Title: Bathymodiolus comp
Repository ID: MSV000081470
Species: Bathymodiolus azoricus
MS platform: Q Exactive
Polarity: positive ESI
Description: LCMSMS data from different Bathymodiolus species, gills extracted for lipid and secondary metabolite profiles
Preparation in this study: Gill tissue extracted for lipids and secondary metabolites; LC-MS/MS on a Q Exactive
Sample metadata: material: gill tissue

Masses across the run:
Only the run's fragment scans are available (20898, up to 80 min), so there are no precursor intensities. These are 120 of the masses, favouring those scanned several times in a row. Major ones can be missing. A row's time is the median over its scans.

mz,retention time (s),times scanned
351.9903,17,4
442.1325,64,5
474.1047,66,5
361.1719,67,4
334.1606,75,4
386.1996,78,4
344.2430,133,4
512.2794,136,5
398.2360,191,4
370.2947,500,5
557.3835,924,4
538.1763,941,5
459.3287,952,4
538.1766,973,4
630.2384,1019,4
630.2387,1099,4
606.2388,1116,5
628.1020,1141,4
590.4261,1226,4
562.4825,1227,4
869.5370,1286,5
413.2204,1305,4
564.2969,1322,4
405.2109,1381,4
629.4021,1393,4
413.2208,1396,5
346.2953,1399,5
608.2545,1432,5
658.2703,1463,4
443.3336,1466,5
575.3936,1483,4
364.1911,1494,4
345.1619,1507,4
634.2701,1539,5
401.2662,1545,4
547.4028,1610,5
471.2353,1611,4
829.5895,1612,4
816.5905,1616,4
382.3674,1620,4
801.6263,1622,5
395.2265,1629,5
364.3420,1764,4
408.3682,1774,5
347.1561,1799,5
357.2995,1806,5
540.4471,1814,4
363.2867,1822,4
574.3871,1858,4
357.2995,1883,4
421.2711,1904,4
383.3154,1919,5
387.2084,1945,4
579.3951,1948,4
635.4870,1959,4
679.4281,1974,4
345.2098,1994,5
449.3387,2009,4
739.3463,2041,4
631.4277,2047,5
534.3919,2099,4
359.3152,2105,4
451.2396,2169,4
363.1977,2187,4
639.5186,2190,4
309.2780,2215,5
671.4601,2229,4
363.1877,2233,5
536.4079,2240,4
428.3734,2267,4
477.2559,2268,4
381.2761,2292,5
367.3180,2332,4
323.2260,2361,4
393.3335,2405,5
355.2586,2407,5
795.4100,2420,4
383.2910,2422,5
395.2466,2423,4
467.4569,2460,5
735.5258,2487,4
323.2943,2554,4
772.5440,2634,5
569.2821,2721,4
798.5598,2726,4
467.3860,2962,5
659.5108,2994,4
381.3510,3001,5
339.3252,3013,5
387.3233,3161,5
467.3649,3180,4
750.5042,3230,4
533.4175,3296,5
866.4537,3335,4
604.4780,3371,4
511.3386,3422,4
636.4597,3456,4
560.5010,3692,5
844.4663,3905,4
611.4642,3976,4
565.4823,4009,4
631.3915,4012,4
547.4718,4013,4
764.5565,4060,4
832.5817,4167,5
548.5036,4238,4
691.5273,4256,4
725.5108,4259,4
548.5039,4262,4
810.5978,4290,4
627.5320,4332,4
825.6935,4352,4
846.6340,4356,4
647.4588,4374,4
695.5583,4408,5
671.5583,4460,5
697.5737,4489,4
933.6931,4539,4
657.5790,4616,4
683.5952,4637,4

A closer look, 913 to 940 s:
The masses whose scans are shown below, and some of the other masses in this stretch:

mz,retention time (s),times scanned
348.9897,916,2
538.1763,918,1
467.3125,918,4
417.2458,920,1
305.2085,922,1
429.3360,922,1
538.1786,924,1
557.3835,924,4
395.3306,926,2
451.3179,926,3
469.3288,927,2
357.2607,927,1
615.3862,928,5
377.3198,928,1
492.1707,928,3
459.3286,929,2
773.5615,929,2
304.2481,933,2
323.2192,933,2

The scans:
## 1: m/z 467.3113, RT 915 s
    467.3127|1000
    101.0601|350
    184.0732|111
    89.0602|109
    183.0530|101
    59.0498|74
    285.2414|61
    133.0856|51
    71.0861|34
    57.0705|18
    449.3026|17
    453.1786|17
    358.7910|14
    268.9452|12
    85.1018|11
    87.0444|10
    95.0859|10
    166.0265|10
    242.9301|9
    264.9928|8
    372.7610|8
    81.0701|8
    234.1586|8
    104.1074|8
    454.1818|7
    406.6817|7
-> By mass alone: 101.0601 C5H9O2+, 89.0602 C4H9O2+, 71.0861 C5H11+, 59.0498 C3H7O+, 57.0705 C4H9+. Possible markers: 89.0602 (polyethylene glycol unit).

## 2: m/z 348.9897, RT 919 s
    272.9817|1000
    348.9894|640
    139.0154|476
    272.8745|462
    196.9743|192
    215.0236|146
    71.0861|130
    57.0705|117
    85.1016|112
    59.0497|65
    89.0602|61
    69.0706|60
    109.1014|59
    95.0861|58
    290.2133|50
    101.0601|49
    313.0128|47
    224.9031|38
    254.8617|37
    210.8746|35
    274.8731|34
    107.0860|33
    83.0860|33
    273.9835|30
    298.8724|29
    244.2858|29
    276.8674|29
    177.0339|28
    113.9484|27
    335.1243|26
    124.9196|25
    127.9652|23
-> Likely Tris(1-chloro-2-propyl)phosphate, CC(CCl)OP(=O)(OC(C)CCl)OC(C)CCl or a close isomer (C9H18Cl3O4P, [M+Na]+). Likely class: Organic phosphoric acids and derivatives.
Fragment ions:
- 348.9894 C9H18Cl3NaO4P+ (precursor)
- 272.9817 C6H13Cl2NaO4P+
- 109.1014 C8H13+
- 95.0861 C7H11+
- 85.1016 C6H13+
- 71.0861 C5H11+
- 69.0706 C5H9+
- 59.0497 C3H7O+
- 57.0705 C4H9+
Chance of each structure for C9H18Cl3O4P [M+Na]+:
- Tris(1-chloro-2-propyl)phosphate, CC(CCl)OP(=O)(OC(C)CCl)OC(C)CCl: 47%
- Tris(3-chloropropyl) phosphate, O=P(OCCCCl)(OCCCCl)OCCCCl: 9%
- Tris(2-chloropropyl) phosphate, CC(Cl)COP(=O)(OCC(C)Cl)OCC(C)Cl: 6%
- bis(1-chloropropan-2-yl) 2-chloropropyl phosphate, CC(Cl)COP(=O)(OC(C)CCl)OC(C)CCl: 5%
- other: 33%

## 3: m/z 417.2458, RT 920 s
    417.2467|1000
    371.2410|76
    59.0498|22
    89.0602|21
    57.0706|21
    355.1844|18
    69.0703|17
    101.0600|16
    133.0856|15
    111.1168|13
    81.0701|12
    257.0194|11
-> Ion formula probably C19H38NaO8+. This scan alone may not settle the call.
Fragment ions:
- 417.2467 C19H38NaO8+ (precursor)
- 371.2410 C18H36NaO6+
- 133.0856 C6H13O3+
- 111.1168 C8H15+
- 101.0600 C5H9O2+
- 89.0602 C4H9O2+
- 81.0701 C6H9+
- 69.0703 C5H9+
- 59.0498 C3H7O+
- 57.0706 C4H9+

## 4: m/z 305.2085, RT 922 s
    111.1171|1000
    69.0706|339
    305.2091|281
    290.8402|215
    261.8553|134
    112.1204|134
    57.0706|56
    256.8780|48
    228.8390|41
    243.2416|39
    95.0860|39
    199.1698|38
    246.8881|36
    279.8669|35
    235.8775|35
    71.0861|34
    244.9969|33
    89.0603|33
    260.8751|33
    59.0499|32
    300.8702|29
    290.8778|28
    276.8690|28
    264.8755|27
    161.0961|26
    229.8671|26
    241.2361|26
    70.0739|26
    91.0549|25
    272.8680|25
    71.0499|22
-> By mass alone: 111.1171 C8H15+, 69.0706 C5H9+, 57.0706 C4H9+.

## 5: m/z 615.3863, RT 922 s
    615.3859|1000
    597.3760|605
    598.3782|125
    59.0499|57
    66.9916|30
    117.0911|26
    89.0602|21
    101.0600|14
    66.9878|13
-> Ion formula probably C34H56NaO8+.
Fragment ions:
- 615.3859 C34H56NaO8+ (precursor)
- 597.3760 C34H54NaO7+
- 117.0911 C6H13O2+
- 59.0499 C3H7O+

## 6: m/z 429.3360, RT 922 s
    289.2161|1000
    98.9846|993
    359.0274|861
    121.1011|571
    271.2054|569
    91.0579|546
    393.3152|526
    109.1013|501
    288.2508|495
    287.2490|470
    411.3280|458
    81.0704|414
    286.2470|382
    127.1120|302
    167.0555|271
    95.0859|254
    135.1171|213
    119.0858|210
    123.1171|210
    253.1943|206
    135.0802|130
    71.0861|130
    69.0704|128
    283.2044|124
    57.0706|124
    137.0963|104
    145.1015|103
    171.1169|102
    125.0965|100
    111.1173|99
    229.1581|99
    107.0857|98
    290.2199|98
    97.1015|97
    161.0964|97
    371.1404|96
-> Ion C28H45O3+, likely [M+H]+ of C28H44O3; structure open.
Fragment ions:
- 411.3280 C28H43O2+
- 393.3152 C28H41O+
- 289.2161 C19H29O2+
- 271.2054 C19H27O+
- 171.1169 C13H15+
- 161.0964 C11H13O+
- 145.1015 C11H13+
- 137.0963 C9H13O+
- 135.1171 C10H15+
- 135.0802 C9H11O+
- 127.1120 C8H15O+
- 125.0965 C8H13O+
- 123.1171 C9H15+
- 121.1011 C9H13+
- 119.0858 C9H11+
- 111.1173 C8H15+
- 109.1013 C8H13+
- 107.0857 C8H11+
- 97.1015 C7H13+
- 95.0859 C7H11+
- 81.0704 C6H9+
- 71.0861 C5H11+
- 69.0704 C5H9+
- 57.0706 C4H9+

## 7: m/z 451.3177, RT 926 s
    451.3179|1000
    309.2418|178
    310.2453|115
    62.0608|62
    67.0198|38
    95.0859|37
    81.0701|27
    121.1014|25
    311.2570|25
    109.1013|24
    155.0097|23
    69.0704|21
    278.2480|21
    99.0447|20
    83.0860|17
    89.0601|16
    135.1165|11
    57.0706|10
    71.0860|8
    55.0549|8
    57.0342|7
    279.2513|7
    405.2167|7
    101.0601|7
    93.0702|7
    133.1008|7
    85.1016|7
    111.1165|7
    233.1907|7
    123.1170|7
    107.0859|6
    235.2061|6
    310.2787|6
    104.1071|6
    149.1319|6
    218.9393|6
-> Ion formula C28H44NaO3+; adduct and structure open. Another ion of the same compound would help confirm this.
Fragment ions:
- 451.3179 C28H44NaO3+ (precursor)
- 311.2570 C17H36NaO3+
- 309.2418 C17H34NaO3+
- 135.1165 C10H15+
- 121.1014 C9H13+
- 109.1013 C8H13+
- 99.0447 C5H7O2+
- 95.0859 C7H11+
- 83.0860 C6H11+
- 81.0701 C6H9+
- 71.0860 C5H11+
- 69.0704 C5H9+
- 57.0706 C4H9+
- 57.0342 C3H5O+
- 55.0549 C4H7+

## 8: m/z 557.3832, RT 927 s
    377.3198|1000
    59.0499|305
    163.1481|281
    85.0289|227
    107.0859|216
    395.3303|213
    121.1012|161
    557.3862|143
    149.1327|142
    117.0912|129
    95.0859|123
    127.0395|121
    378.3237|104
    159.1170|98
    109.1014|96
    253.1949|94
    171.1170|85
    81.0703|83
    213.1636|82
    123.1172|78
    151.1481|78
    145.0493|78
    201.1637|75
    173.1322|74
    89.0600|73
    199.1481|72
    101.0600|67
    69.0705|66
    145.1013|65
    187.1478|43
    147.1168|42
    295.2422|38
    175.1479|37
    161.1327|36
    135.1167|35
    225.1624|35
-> Ion formula C34H53O6+; adduct and structure open.
Fragment ions:
- 557.3862 C34H53O6+ (precursor)
- 395.3303 C28H43O+
- 377.3198 C28H41+
- 253.1949 C19H25+
- 213.1636 C16H21+
- 201.1637 C15H21+
- 199.1481 C15H19+
- 187.1478 C14H19+
- 173.1322 C13H17+
- 171.1170 C13H15+
- 163.1481 C12H19+
- 159.1170 C12H15+
- 151.1481 C11H19+
- 149.1327 C11H17+
- 147.1168 C11H15+
- 145.1013 C11H13+
- 145.0493 C6H9O4+
- 127.0395 C6H7O3+
- 123.1172 C9H15+
- 121.1012 C9H13+
- 117.0912 C6H13O2+
- 109.1014 C8H13+
- 107.0859 C8H11+
- 101.0600 C5H9O2+
- 95.0859 C7H11+
- 85.0289 C4H5O2+
- 81.0703 C6H9+
- 69.0705 C5H9+
- 59.0499 C3H7O+

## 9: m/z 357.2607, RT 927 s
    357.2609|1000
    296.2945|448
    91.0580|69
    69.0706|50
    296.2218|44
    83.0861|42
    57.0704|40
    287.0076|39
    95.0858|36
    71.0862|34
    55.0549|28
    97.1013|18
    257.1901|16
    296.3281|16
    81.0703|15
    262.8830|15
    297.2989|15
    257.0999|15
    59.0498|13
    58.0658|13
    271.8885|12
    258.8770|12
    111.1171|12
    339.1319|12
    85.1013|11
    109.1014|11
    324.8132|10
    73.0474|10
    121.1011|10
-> By mass alone: 95.0858 C7H11+, 83.0861 C6H11+, 71.0862 C5H11+, 69.0706 C5H9+, 57.0704 C4H9+, 55.0549 C4H7+.

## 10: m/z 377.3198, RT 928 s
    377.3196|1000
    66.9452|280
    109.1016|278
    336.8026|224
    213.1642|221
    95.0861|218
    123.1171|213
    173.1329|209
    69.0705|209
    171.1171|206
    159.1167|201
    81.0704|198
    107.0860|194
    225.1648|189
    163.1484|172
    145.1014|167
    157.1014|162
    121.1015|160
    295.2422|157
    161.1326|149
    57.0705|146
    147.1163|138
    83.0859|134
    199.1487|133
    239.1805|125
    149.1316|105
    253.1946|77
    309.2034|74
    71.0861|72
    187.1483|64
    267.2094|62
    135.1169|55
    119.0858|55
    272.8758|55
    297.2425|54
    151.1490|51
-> Ion formula probably C28H41+.
Fragment ions:
- 377.3196 C28H41+ (precursor)
- 295.2422 C22H31+
- 239.1805 C18H23+
- 225.1648 C17H21+
- 213.1642 C16H21+
- 199.1487 C15H19+
- 187.1483 C14H19+
- 173.1329 C13H17+
- 171.1171 C13H15+
- 163.1484 C12H19+
- 161.1326 C12H17+
- 159.1167 C12H15+
- 157.1014 C12H13+
- 151.1490 C11H19+
- 147.1163 C11H15+
- 145.1014 C11H13+
- 135.1169 C10H15+
- 123.1171 C9H15+
- 121.1015 C9H13+
- 119.0858 C9H11+
- 109.1016 C8H13+
- 107.0860 C8H11+
- 95.0861 C7H11+
- 83.0859 C6H11+
- 81.0704 C6H9+
- 71.0861 C5H11+
- 69.0705 C5H9+
- 57.0705 C4H9+

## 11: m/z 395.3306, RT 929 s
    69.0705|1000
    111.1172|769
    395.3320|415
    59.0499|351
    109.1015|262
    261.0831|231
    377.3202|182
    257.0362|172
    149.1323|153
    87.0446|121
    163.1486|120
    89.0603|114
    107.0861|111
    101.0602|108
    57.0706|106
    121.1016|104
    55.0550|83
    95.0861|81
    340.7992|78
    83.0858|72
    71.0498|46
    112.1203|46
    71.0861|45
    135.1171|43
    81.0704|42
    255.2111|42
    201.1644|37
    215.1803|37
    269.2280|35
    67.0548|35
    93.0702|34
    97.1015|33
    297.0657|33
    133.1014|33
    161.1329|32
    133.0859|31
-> Ion formula probably C28H43O+.
Fragment ions:
- 395.3320 C28H43O+ (precursor)
- 377.3202 C28H41+
- 255.2111 C19H27+
- 163.1486 C12H19+
- 149.1323 C11H17+
- 135.1171 C10H15+
- 121.1016 C9H13+
- 111.1172 C8H15+
- 109.1015 C8H13+
- 107.0861 C8H11+
- 95.0861 C7H11+
- 83.0858 C6H11+
- 81.0704 C6H9+
- 71.0861 C5H11+
- 71.0498 C4H7O+
- 69.0705 C5H9+
- 59.0499 C3H7O+
- 57.0706 C4H9+
- 55.0550 C4H7+

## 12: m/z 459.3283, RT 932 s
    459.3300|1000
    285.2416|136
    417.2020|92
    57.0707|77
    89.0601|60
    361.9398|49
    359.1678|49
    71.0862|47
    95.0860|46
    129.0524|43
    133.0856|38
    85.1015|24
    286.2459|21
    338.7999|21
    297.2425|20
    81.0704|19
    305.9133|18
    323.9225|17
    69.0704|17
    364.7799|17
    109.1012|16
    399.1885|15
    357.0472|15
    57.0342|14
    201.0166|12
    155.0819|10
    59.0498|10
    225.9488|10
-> Ion C23H48NaO7+, likely [M+Na]+ of C23H48O7; structure open.

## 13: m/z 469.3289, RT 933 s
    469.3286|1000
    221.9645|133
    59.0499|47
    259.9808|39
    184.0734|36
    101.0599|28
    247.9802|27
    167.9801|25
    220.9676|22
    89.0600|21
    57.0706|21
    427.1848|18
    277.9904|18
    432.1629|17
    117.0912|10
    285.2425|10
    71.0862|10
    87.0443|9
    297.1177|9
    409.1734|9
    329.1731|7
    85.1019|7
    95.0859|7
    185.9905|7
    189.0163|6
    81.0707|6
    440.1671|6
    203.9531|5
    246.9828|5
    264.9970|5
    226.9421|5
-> By mass alone: 117.0912 C6H13O2+, 101.0599 C5H9O2+, 95.0859 C7H11+, 89.0600 C4H9O2+, 87.0443 C4H7O2+, 85.1019 C6H13+, 71.0862 C5H11+, 59.0499 C3H7O+, 57.0706 C4H9+. Possible markers: 89.0600 (polyethylene glycol unit).

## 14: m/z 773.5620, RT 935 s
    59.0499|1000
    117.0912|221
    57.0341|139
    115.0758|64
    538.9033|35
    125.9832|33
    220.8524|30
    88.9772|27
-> [M+H]+ of C39H80O14, probably CC(O)COC(C)COC(C)COC(C)COC(C)COC(C)COC(C)COC(C)COC(C)COC(C)COC(C)COC(C)COC(C)CO. Likely class: Organooxygen compounds.
Fragment ions:
- 117.0912 C6H13O2+
- 115.0758 C6H11O2+
- 59.0499 C3H7O+
- 57.0341 C3H5O+
Chance of each structure for C39H80O14 [M+H]+:
- CC(O)COC(C)COC(C)COC(C)COC(C)COC(C)COC(C)COC(C)COC(C)COC(C)COC(C)COC(C)COC(C)CO: 77%
- other: 23%

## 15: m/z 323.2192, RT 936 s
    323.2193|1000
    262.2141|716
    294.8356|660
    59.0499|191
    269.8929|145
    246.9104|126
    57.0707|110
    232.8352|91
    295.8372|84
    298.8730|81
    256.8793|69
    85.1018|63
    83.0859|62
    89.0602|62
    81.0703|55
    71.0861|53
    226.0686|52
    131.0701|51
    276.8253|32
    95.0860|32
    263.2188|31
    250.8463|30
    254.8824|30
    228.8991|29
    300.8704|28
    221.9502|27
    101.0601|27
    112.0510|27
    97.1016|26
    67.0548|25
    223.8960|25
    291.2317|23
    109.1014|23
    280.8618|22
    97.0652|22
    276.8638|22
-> By mass alone: 89.0602 C4H9O2+, 85.1018 C6H13+, 83.0859 C6H11+, 81.0703 C6H9+, 71.0861 C5H11+, 59.0499 C3H7O+, 57.0707 C4H9+.

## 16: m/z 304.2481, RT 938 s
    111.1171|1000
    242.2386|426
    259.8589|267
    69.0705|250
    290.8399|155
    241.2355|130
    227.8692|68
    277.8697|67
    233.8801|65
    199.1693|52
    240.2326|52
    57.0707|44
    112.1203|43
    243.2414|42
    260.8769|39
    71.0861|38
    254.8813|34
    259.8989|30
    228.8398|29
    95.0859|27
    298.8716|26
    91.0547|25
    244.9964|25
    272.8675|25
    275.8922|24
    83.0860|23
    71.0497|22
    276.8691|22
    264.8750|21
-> [M+NH4]+ of C16H30O4; best candidate, uncertain: 2,2,4-Trimethyl-1,3-pentadienol diisobutyrate, CC(C)C(=O)OCC(C)(C)C(OC(=O)C(C)C)C(C)C.
Fragment ions:
- 240.2326 C15H30NO+
- 199.1693 C12H23O2+
- 111.1171 C8H15+
- 69.0705 C5H9+
- 57.0707 C4H9+
Chance of each structure for C16H30O4 [M+NH4]+:
- 2,2,4-Trimethyl-1,3-pentadienol diisobutyrate, CC(C)C(=O)OCC(C)(C)C(OC(=O)C(C)C)C(C)C: 69%
- (3-butanoyloxy-2,2,4-trimethylpentyl) butanoate, CCCC(=O)OCC(C)(C)C(OC(=O)CCC)C(C)C: 5%
- other: 26%

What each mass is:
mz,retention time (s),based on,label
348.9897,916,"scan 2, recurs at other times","likely Tris(1-chloro-2-propyl)phosphate or an isomer, C9H18Cl3O4P [M+Na]+, usually a lab contaminant (perhaps background, or a peak's tail)"
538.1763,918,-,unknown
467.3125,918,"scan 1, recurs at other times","unknown (perhaps background, or a peak's tail)"
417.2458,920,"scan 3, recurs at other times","tentatively C19H38NaO8+ (perhaps background, or a peak's tail)"
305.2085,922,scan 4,unknown
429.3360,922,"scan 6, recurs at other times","probably C28H44O3 [M+H]+ (perhaps background, or a peak's tail)"
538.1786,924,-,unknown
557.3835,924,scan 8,C34H53O6+
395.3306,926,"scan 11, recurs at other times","tentatively C28H43O+ (perhaps background, or a peak's tail)"
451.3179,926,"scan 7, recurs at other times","probably C28H44NaO3+ (perhaps background, or a peak's tail)"
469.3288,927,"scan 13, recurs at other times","unknown (perhaps background, or a peak's tail)"
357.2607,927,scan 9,unknown
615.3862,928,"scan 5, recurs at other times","tentatively C34H56NaO8+ (perhaps background, or a peak's tail)"
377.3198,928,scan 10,tentatively C28H41+
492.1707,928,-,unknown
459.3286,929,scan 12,probably C23H48O7 [M+Na]+
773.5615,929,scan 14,"likely CC(O)COC(C)COC(C)COC(C)COC(C)COC(C)COC(C)COC(C)COC(C)COC(C)COC(C)COC(C)COC(C)CO, C39H80O14 [M+H]+, usually a lab contaminant"
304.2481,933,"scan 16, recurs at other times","tentatively 2,2,4-Trimethyl-1,3-pentadienol diisobutyrate, C16H30O4 [M+NH4]+, usually a lab contaminant (perhaps background, or a peak's tail)"
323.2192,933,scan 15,unknown